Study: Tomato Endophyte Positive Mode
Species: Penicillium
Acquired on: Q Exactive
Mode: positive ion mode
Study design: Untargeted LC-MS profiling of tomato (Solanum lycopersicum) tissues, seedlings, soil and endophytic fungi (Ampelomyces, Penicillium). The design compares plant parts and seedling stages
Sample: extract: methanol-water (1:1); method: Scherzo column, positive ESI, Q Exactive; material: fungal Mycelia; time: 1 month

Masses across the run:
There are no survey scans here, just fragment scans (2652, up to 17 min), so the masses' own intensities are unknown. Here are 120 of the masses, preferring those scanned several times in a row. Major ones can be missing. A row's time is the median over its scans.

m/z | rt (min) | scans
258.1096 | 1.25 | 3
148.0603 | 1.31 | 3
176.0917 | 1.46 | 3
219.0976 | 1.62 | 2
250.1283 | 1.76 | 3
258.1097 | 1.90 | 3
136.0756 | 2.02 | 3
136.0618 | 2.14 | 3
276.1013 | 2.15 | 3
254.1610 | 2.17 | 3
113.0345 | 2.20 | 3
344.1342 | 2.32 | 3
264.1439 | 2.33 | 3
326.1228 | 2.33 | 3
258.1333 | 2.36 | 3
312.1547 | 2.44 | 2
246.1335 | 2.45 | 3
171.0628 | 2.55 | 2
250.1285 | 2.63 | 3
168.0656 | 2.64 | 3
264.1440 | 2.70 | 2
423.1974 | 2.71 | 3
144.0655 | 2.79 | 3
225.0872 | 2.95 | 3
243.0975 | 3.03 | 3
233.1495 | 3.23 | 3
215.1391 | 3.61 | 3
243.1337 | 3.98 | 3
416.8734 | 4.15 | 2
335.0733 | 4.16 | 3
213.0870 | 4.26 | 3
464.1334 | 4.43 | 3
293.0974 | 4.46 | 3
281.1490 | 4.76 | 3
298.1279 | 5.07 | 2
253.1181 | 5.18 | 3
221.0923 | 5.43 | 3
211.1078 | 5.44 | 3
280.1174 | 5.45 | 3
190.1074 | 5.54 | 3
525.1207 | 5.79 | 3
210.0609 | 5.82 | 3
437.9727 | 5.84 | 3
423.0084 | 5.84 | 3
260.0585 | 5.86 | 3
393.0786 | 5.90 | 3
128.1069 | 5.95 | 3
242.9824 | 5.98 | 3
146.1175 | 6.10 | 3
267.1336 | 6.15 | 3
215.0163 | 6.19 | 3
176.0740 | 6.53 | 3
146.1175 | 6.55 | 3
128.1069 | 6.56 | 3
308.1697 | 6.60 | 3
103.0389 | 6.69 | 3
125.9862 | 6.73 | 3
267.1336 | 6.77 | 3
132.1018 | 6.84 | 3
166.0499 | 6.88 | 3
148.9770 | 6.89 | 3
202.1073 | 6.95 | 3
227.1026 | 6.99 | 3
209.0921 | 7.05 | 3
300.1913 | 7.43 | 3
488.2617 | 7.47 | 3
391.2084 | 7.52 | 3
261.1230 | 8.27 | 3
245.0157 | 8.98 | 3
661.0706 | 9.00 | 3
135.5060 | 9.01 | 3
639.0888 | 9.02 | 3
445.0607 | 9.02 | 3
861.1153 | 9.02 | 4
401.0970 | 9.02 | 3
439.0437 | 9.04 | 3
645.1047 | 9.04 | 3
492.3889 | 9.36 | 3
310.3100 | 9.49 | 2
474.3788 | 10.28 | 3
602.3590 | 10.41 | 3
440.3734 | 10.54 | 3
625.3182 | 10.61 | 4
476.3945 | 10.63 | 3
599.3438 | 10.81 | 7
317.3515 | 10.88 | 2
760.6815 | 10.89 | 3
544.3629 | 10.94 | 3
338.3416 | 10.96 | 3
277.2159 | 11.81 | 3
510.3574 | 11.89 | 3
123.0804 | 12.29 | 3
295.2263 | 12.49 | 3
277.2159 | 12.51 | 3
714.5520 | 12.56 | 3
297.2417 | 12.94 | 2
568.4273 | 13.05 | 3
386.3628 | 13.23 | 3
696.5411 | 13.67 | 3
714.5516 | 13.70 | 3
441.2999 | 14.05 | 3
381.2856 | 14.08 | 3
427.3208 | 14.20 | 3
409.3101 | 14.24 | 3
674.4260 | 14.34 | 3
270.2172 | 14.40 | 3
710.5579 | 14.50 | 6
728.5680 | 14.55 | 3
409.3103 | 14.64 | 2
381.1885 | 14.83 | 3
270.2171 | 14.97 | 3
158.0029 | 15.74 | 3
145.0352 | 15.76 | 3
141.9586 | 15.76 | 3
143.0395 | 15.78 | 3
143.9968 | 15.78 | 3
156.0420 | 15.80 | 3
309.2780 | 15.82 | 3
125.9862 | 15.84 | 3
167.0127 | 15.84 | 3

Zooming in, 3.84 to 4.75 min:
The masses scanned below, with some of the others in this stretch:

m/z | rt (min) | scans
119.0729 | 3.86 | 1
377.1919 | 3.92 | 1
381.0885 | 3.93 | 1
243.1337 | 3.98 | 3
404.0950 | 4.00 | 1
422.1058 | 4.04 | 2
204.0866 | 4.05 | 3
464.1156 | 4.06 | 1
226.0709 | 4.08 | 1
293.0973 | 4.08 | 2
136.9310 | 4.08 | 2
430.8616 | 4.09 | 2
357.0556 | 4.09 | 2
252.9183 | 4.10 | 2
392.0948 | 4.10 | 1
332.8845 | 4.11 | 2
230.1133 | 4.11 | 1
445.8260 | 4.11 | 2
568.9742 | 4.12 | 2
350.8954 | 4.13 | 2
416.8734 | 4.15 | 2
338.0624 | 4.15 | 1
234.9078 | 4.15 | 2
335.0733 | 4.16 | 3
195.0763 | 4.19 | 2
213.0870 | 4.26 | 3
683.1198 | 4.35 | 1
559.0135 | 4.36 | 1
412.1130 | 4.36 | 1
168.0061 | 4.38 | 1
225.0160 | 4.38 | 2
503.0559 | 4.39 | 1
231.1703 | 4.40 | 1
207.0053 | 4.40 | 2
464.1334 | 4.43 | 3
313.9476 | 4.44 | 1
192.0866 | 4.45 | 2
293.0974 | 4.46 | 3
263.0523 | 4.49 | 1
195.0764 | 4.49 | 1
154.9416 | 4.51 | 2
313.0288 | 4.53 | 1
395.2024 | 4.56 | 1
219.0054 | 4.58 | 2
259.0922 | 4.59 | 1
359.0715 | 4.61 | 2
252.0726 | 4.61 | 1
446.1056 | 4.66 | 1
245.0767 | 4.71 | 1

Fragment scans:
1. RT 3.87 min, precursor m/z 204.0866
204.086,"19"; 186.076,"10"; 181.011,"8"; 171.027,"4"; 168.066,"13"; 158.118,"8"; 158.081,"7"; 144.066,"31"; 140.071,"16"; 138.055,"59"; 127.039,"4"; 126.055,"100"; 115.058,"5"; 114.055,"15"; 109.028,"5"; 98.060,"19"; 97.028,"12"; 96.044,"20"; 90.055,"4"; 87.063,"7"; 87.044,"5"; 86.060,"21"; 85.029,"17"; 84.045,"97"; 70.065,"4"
[M+H-H2O]+ of C8H15NO6; probably N-acetylglucosamine, CC(=O)NC1C(O)OC(CO)C(O)C1O or a near isomer. Confidence 0.75. Likely class: Organooxygen compounds.
Fragment ions: 204.086 C8H14NO5+ (precursor) | 186.076 C8H12NO4+ (loss of H2O) | 168.066 C8H10NO3+ (loss of 2 H2O) | 158.081 C7H12NO3+ (loss of CH2O2) | 144.066 C6H10NO3+ (loss of C2H4O2) | 140.071 C7H10NO2+ (loss of CH2O2 + H2O) | 138.055 C7H8NO2+ | 127.039 C6H7O3+ (loss of C2H7NO2) | 126.055 C6H8NO2+ (loss of C2H6O3) | 114.055 C5H8NO2+ (loss of C3H6O3) | 109.028 C6H5O2+ | 98.060 C5H8NO+ | 97.028 C5H5O2+ | 96.044 C5H6NO+ | 90.055 C3H8NO2+ | 87.044 C4H7O2+ | 86.060 C4H8NO+ | 85.029 C4H5O2+ | 84.045 C4H6NO+ | 70.065 C4H8N+
Candidates for C8H15NO6 [M+H-H2O]+, with the chance of each: 0.44 N-acetylglucosamine, CC(=O)NC1C(O)OC(CO)C(O)C1O | 0.05 N-Acetyl-D-Mannosamine, CC(=O)NC(C=O)C(O)C(O)C(O)CO | 0.51 other

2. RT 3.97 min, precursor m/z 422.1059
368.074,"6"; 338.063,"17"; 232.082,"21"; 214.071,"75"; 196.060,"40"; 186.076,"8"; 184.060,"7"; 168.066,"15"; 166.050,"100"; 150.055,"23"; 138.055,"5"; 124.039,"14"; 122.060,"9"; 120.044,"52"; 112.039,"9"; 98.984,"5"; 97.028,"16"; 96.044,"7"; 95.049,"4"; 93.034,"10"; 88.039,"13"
Formula candidates: C12H25NO13P+, score 0.84. If C12H25NO13P+: fragments: 368.074 C12H19NO10P+, 338.063 C11H17NO9P+, 232.082 C9H14NO6+, 214.071 C9H12NO5+, 196.060 C9H10NO4+, 186.076 C8H12NO4+, 184.060 C8H10NO4+, 168.066 C8H10NO3+, 166.050 C8H8NO3+, 150.055 C8H8NO2+, 138.055 C7H8NO2+, 124.039 C6H6NO2+, 122.060 C7H8NO+, 120.044 C7H6NO+, 112.039 C5H6NO2+, 98.984 H4O4P+, 97.028 C5H5O2+, 96.044 C5H6NO+, 95.049 C6H7O+, 93.034 C6H5O+, 88.039 C3H6NO2+.

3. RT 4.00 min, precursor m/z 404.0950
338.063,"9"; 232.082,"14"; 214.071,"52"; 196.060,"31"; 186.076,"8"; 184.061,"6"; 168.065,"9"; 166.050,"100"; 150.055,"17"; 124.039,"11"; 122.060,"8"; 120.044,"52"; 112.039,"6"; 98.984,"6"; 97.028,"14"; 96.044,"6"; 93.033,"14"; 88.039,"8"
Formula candidates: C12H23NO12P+, score 0.58; C17H19NNaO9+, score 0.34. If C12H23NO12P+: fragments: 338.063 C11H17NO9P+, 232.082 C9H14NO6+, 214.071 C9H12NO5+, 196.060 C9H10NO4+, 186.076 C8H12NO4+, 184.061 C8H10NO4+, 168.065 C8H10NO3+, 166.050 C8H8NO3+, 150.055 C8H8NO2+, 124.039 C6H6NO2+, 122.060 C7H8NO+, 120.044 C7H6NO+, 112.039 C5H6NO2+, 98.984 H4O4P+, 97.028 C5H5O2+, 96.044 C5H6NO+, 93.033 C6H5O+, 88.039 C3H6NO2+.

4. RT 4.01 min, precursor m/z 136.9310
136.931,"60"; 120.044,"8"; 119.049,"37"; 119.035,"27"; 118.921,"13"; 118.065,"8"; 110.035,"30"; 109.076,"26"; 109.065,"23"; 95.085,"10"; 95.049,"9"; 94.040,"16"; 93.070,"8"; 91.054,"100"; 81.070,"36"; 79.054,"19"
Neutral losses: H2O to 118.921.

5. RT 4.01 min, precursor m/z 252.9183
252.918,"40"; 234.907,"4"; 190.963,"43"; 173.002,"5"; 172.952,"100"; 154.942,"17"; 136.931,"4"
Reads as inorganic or metal-containing ion. Confidence 0.80.

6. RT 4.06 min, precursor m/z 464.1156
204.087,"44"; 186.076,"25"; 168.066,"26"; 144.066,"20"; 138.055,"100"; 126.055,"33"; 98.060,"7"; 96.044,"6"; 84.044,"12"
Tentatively CC(=O)NC1C(O)OC(CO)C(OC2OC(CO)C(O)C(O)C2O)C1OP(=O)(O)O or a related isomer (C14H26NO14P, [M+H]+). Confidence 0.52. Likely class: Organooxygen compounds.
Fragment ions: 204.087 C8H14NO5+ | 186.076 C8H12NO4+ | 168.066 C8H10NO3+ | 144.066 C6H10NO3+ | 138.055 C7H8NO2+ | 126.055 C6H8NO2+ | 98.060 C5H8NO+ | 96.044 C5H6NO+ | 84.044 C4H6NO+

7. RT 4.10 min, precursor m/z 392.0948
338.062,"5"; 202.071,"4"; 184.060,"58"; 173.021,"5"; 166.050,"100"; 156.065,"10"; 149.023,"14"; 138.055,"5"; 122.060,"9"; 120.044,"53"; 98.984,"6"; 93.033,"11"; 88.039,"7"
Formula candidates: C16H19NNaO9+, score 0.42. By mass alone: 156.065 C7H10NO3+, 138.055 C7H8NO2+, 122.060 C7H8NO+, 93.033 C6H5O+, 88.039 C3H6NO2+.

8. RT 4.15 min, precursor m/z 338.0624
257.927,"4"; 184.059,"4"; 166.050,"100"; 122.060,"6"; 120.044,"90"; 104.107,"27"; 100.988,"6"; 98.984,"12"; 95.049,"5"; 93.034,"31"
Formula candidates: C11H17NO9P+, score 0.19. By mass alone: 122.060 C7H8NO+, 104.107 C5H14NO+, 95.049 C6H7O+, 93.034 C6H5O+. Commonly read as 104.107 (choline), though other structures fit.

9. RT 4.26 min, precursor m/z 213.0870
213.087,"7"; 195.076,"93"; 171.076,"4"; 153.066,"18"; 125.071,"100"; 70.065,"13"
Tentatively O=C(O)CC1NC(=O)C2CCCN2C1=O or a related isomer (C9H12N2O4, [M+H]+). Confidence 0.57.
Fragment ions: 213.087 C9H13N2O4+ (precursor) | 195.076 C9H11N2O3+ (loss of H2O) | 171.076 C7H11N2O3+ (loss of C2H2O) | 153.066 C7H9N2O2+ (loss of C2H4O2) | 125.071 C6H9N2O+ (loss of C3H4O3) | 70.065 C4H8N+

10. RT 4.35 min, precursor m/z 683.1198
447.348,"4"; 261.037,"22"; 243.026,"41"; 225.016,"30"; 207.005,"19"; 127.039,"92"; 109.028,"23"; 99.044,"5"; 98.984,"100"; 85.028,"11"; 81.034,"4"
Formula candidates: C23H33NaO20P+, score 0.44; C30H28NaO17+, score 0.17. By mass alone: 127.039 C6H7O3+, 109.028 C6H5O2+, 99.044 C5H7O2+, 85.028 C4H5O2+.

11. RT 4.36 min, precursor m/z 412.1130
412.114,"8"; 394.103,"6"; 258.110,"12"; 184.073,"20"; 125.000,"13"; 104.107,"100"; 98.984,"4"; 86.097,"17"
Formula candidates: C16H24NNaO8P+, score 0.59; C11H28NO11P2+, score 0.30; C17H24ClNNaO7+, score 0.10. Top candidate: [M+Na]+ of C16H24NO8P. If C16H24NNaO8P+: fragments: 394.103 C16H22NNaO7P+, 104.107 C5H14NO+, 86.097 C5H12N+.

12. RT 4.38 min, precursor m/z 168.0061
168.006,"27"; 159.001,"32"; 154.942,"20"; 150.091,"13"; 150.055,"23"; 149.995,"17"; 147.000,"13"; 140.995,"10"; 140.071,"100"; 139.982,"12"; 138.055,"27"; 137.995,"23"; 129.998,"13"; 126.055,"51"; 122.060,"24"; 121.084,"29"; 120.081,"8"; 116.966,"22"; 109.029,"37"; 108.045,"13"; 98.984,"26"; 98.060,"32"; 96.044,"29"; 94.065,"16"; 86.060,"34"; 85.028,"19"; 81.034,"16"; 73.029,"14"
Neutral losses: H2O to 149.995, HCN to 140.995, CH2O to 137.995. By mass alone: 85.028 C4H5O2+, 73.029 C3H5O2+.

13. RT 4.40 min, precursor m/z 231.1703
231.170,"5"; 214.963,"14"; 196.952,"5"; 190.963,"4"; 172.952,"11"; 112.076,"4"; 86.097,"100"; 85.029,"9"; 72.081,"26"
Tentatively H-Ile-Val-OH, CCC(C)C(N)C(=O)NC(C(=O)O)C(C)C or a related isomer (C11H22N2O3, [M+H]+). Confidence 0.54. Likely class: Carboxylic acids and derivatives.
Fragment ions: 231.170 C11H23N2O3+ (precursor) | 112.076 C6H10NO+ | 86.097 C5H12N+ | 85.029 C4H5O2+ | 72.081 C4H10N+
Candidates for C11H22N2O3 [M+H]+, with the chance of each: 0.25 H-Ile-Val-OH, CCC(C)C(N)C(=O)NC(C(=O)O)C(C)C | 0.06 Leucylvaline, CC(C)CC(N)C(=O)NC(C(=O)O)C(C)C | 0.69 other

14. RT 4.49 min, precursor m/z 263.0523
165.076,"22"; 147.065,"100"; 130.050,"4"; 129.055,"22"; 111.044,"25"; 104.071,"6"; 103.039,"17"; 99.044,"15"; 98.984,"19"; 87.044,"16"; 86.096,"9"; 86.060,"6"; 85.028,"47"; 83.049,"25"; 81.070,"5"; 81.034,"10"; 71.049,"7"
Ion formula C6H16O9P+; adduct and structure open. Confidence 0.99.
Fragment ions: 165.076 C6H13O5+ (loss of H3PO4) | 129.055 C6H9O3+ | 111.044 C6H7O2+ | 103.039 C4H7O3+ | 99.044 C5H7O2+ | 98.984 H4O4P+ | 87.044 C4H7O2+ | 85.028 C4H5O2+ | 83.049 C5H7O+ | 81.070 C6H9+ | 81.034 C5H5O+ | 71.049 C4H7O+

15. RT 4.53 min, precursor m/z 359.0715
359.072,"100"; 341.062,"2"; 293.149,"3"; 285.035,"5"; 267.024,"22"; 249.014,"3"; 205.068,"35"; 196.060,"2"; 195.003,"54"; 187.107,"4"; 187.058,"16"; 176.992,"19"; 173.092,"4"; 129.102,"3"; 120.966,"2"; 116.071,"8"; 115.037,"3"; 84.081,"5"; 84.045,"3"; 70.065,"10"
By mass alone: 173.092 C7H13N2O3+, 116.071 C5H10NO2+, 84.081 C5H10N+, 84.045 C4H6NO+, 70.065 C4H8N+. Commonly read as 70.065 (proline immonium), though other structures fit.

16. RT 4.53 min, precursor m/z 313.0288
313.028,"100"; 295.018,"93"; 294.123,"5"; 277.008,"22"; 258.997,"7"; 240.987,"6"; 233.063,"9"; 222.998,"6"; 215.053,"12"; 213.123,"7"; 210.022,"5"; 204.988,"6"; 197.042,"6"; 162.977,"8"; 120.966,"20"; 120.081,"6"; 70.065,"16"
Neutral losses: H2O to 295.018, 2 H2O to 277.008, H3PO4 to 215.053. By mass alone: 70.065 C4H8N+. Commonly read as 70.065 (proline immonium), though other structures fit.

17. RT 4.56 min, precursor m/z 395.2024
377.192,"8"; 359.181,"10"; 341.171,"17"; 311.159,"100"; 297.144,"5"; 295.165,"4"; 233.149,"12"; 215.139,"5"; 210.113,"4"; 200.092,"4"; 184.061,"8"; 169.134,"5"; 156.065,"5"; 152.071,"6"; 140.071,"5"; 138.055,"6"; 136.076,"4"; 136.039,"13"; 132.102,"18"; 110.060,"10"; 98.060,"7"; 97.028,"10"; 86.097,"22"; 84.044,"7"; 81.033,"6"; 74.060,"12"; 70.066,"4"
Likely formula C16H30N2O9 ([M+H]+, ion C16H31N2O9+). Confidence 0.86. Likely class: Carboxylic acids and derivatives.
Fragment ions: 377.192 C16H29N2O8+ (loss of H2O) | 359.181 C16H27N2O7+ (loss of 2 H2O) | 341.171 C16H25N2O6+ (loss of 3 H2O) | 311.159 C15H23N2O5+ | 297.144 C14H21N2O5+ | 295.165 C15H23N2O4+ | 233.149 C10H21N2O4+ | 215.139 C10H19N2O3+ | 210.113 C11H16NO3+ | 200.092 C9H14NO4+ | 184.061 C8H10NO4+ | 169.134 C9H17N2O+ | 156.065 C7H10NO3+ | 152.071 C8H10NO2+ | 140.071 C7H10NO2+ | 138.055 C7H8NO2+ | 136.076 C8H10NO+ | 136.039 C7H6NO2+ | 132.102 C6H14NO2+ | 110.060 C6H8NO+ | 98.060 C5H8NO+ | 97.028 C5H5O2+ | 86.097 C5H12N+ | 84.044 C4H6NO+ | 81.033 C5H5O+ | 74.060 C3H8NO+ | 70.066 C4H8N+

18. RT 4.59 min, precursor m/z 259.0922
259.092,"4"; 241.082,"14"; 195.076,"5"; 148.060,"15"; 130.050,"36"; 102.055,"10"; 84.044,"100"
Tentatively Glu-glu, NC(CCC(=O)O)C(=O)NC(CCC(=O)O)C(=O)O or a related isomer (C10H16N2O7, [M+H-H2O]+). Confidence 0.52. Likely class: Carboxylic acids and derivatives.
Fragment ions: 259.092 C10H15N2O6+ (precursor) | 241.082 C10H13N2O5+ (loss of H2O) | 195.076 C9H11N2O3+ (loss of CH2O2 + H2O) | 148.060 C5H10NO4+ | 130.050 C5H8NO3+ | 102.055 C4H8NO2+ | 84.044 C4H6NO+
Candidates, with the chance of each: 0.36 Glu-glu, NC(CCC(=O)O)C(=O)NC(CCC(=O)O)C(=O)O as [M+H-H2O]+ | 0.17 PyroGlu-Glu, O=C(O)CCC(NC(=O)C1CCC(=O)N1)C(=O)O as [M+H]+ | 0.08 .gamma.-Glutamyl-L-glutamic Acid, NC(CCC(=O)NC(CCC(=O)O)C(=O)O)C(=O)O as [M+H-H2O]+ | 0.39 other

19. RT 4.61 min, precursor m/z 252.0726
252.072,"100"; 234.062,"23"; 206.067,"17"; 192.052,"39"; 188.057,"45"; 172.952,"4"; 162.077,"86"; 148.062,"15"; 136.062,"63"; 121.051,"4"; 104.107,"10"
Tentatively 2-(9H-purin-6-ylamino)butanedioic acid, O=C(O)CC(Nc1ncnc2[nH]cnc12)C(=O)O (C9H9N5O4, [M+H]+). Confidence 0.60. Likely class: Carboxylic acids and derivatives.
Fragment ions: 252.072 C9H10N5O4+ (precursor) | 234.062 C9H8N5O3+ (loss of H2O) | 206.067 C8H8N5O2+ (loss of CH2O2) | 192.052 C7H6N5O2+ (loss of C2H4O2) | 188.057 C8H6N5O+ (loss of CH2O2 + H2O) | 162.077 C7H8N5+ (loss of C2H2O4) | 148.062 C6H6N5+ | 136.062 C5H6N5+ | 121.051 C5H5N4+
Candidates for C9H9N5O4 [M+H]+, with the chance of each: 0.60 2-(9H-purin-6-ylamino)butanedioic acid, O=C(O)CC(Nc1ncnc2[nH]cnc12)C(=O)O | 0.40 other

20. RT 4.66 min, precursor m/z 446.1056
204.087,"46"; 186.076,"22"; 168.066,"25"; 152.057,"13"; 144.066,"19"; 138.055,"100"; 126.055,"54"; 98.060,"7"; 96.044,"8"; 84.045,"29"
Ion formula probably C14H25NO13P+. Confidence 0.58.
Fragment ions: 204.087 C8H14NO5+ | 186.076 C8H12NO4+ | 168.066 C8H10NO3+ | 144.066 C6H10NO3+ | 138.055 C7H8NO2+ | 126.055 C6H8NO2+ | 98.060 C5H8NO+ | 96.044 C5H6NO+ | 84.045 C4H6NO+

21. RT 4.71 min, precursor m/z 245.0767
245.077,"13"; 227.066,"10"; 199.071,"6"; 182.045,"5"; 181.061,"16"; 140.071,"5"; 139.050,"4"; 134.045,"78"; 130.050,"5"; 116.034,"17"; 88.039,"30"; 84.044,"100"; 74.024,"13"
Tentatively PyroGlu-Asp, O=C(O)CC(NC(=O)C1CCC(=O)N1)C(=O)O or a related isomer (C9H12N2O6, [M+H]+). Confidence 0.57.
Fragment ions: 245.077 C9H13N2O6+ (precursor) | 227.066 C9H11N2O5+ (loss of H2O) | 199.071 C8H11N2O4+ (loss of CH2O2) | 182.045 C8H8NO4+ (loss of CH5NO2) | 181.061 C8H9N2O3+ (loss of CH2O2 + H2O) | 140.071 C7H10NO2+ | 139.050 C6H7N2O2+ | 134.045 C4H8NO4+ | 130.050 C5H8NO3+ | 116.034 C4H6NO3+ | 88.039 C3H6NO2+ | 84.044 C4H6NO+ | 74.024 C2H4NO2+

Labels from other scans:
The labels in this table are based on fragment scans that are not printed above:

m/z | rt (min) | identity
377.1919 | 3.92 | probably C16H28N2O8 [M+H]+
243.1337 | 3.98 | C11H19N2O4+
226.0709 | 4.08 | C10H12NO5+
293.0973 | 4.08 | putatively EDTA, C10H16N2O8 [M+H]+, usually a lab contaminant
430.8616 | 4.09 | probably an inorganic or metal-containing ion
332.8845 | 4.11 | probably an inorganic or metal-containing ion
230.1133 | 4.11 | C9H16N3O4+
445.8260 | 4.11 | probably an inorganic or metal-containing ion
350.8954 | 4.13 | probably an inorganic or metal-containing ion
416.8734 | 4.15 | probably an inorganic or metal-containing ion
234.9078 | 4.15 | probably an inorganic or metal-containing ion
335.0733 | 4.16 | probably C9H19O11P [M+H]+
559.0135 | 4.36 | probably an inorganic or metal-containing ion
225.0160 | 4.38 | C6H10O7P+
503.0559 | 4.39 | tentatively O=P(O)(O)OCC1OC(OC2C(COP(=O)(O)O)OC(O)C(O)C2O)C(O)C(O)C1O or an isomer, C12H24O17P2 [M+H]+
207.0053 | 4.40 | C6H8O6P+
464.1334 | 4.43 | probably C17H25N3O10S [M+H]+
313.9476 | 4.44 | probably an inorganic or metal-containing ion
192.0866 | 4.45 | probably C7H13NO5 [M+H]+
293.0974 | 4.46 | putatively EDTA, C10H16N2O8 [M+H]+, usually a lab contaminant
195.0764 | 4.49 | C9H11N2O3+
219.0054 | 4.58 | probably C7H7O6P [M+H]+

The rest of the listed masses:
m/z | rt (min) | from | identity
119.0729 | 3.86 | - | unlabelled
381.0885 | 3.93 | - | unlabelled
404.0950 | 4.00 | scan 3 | unlabelled
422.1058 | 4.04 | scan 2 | unlabelled
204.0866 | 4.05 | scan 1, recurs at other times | likely N-acetylglucosamine or an isomer, C8H15NO6 [M+H-H2O]+ (perhaps background, or a peak's tail)
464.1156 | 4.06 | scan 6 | tentatively CC(=O)NC1C(O)OC(CO)C(OC2OC(CO)C(O)C(O)C2O)C1OP(=O)(O)O or an isomer, C14H26NO14P [M+H]+
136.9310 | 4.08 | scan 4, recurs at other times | unlabelled (perhaps background, or a peak's tail)
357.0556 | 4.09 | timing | probably [M+Na]+ of the molecule that gives 335.0733 (C9H19O11P)
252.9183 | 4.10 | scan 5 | probably an inorganic or metal-containing ion
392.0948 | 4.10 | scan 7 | unlabelled
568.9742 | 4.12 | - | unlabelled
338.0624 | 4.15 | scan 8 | unlabelled
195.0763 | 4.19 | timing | probably [M+H-H2O]+ of the molecule that gives 213.0870 (tentatively O=C(O)CC1NC(=O)C2CCCN2C1=O or an isomer)
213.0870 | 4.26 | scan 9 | tentatively O=C(O)CC1NC(=O)C2CCCN2C1=O or an isomer, C9H12N2O4 [M+H]+
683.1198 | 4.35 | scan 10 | unlabelled
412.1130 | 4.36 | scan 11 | unlabelled
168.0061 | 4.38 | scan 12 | unlabelled
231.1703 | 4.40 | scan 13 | tentatively H-Ile-Val-OH or an isomer, C11H22N2O3 [M+H]+
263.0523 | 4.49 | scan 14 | C6H16O9P+
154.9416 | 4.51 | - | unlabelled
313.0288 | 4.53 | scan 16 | unlabelled
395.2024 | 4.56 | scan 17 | probably C16H30N2O9 [M+H]+
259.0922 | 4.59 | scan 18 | tentatively Glu-glu or an isomer, C10H16N2O7 [M+H-H2O]+
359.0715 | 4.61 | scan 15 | unlabelled
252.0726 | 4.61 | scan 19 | tentatively 2-(9H-purin-6-ylamino)butanedioic acid, C9H9N5O4 [M+H]+
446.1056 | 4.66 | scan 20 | tentatively C14H25NO13P+
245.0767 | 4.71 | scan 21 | tentatively PyroGlu-Asp or an isomer, C9H12N2O6 [M+H]+

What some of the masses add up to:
- At 4.16 min, 2 masses probably come from one molecule, C9H19O11P: 335.0733 [M+H]+ and 357.0556 [M+Na]+.
- At 4.26 min, 2 masses probably come from one molecule, tentatively O=C(O)CC1NC(=O)C2CCCN2C1=O or an isomer (C9H12N2O4): 213.0870 [M+H]+ and 195.0763 [M+H-H2O]+.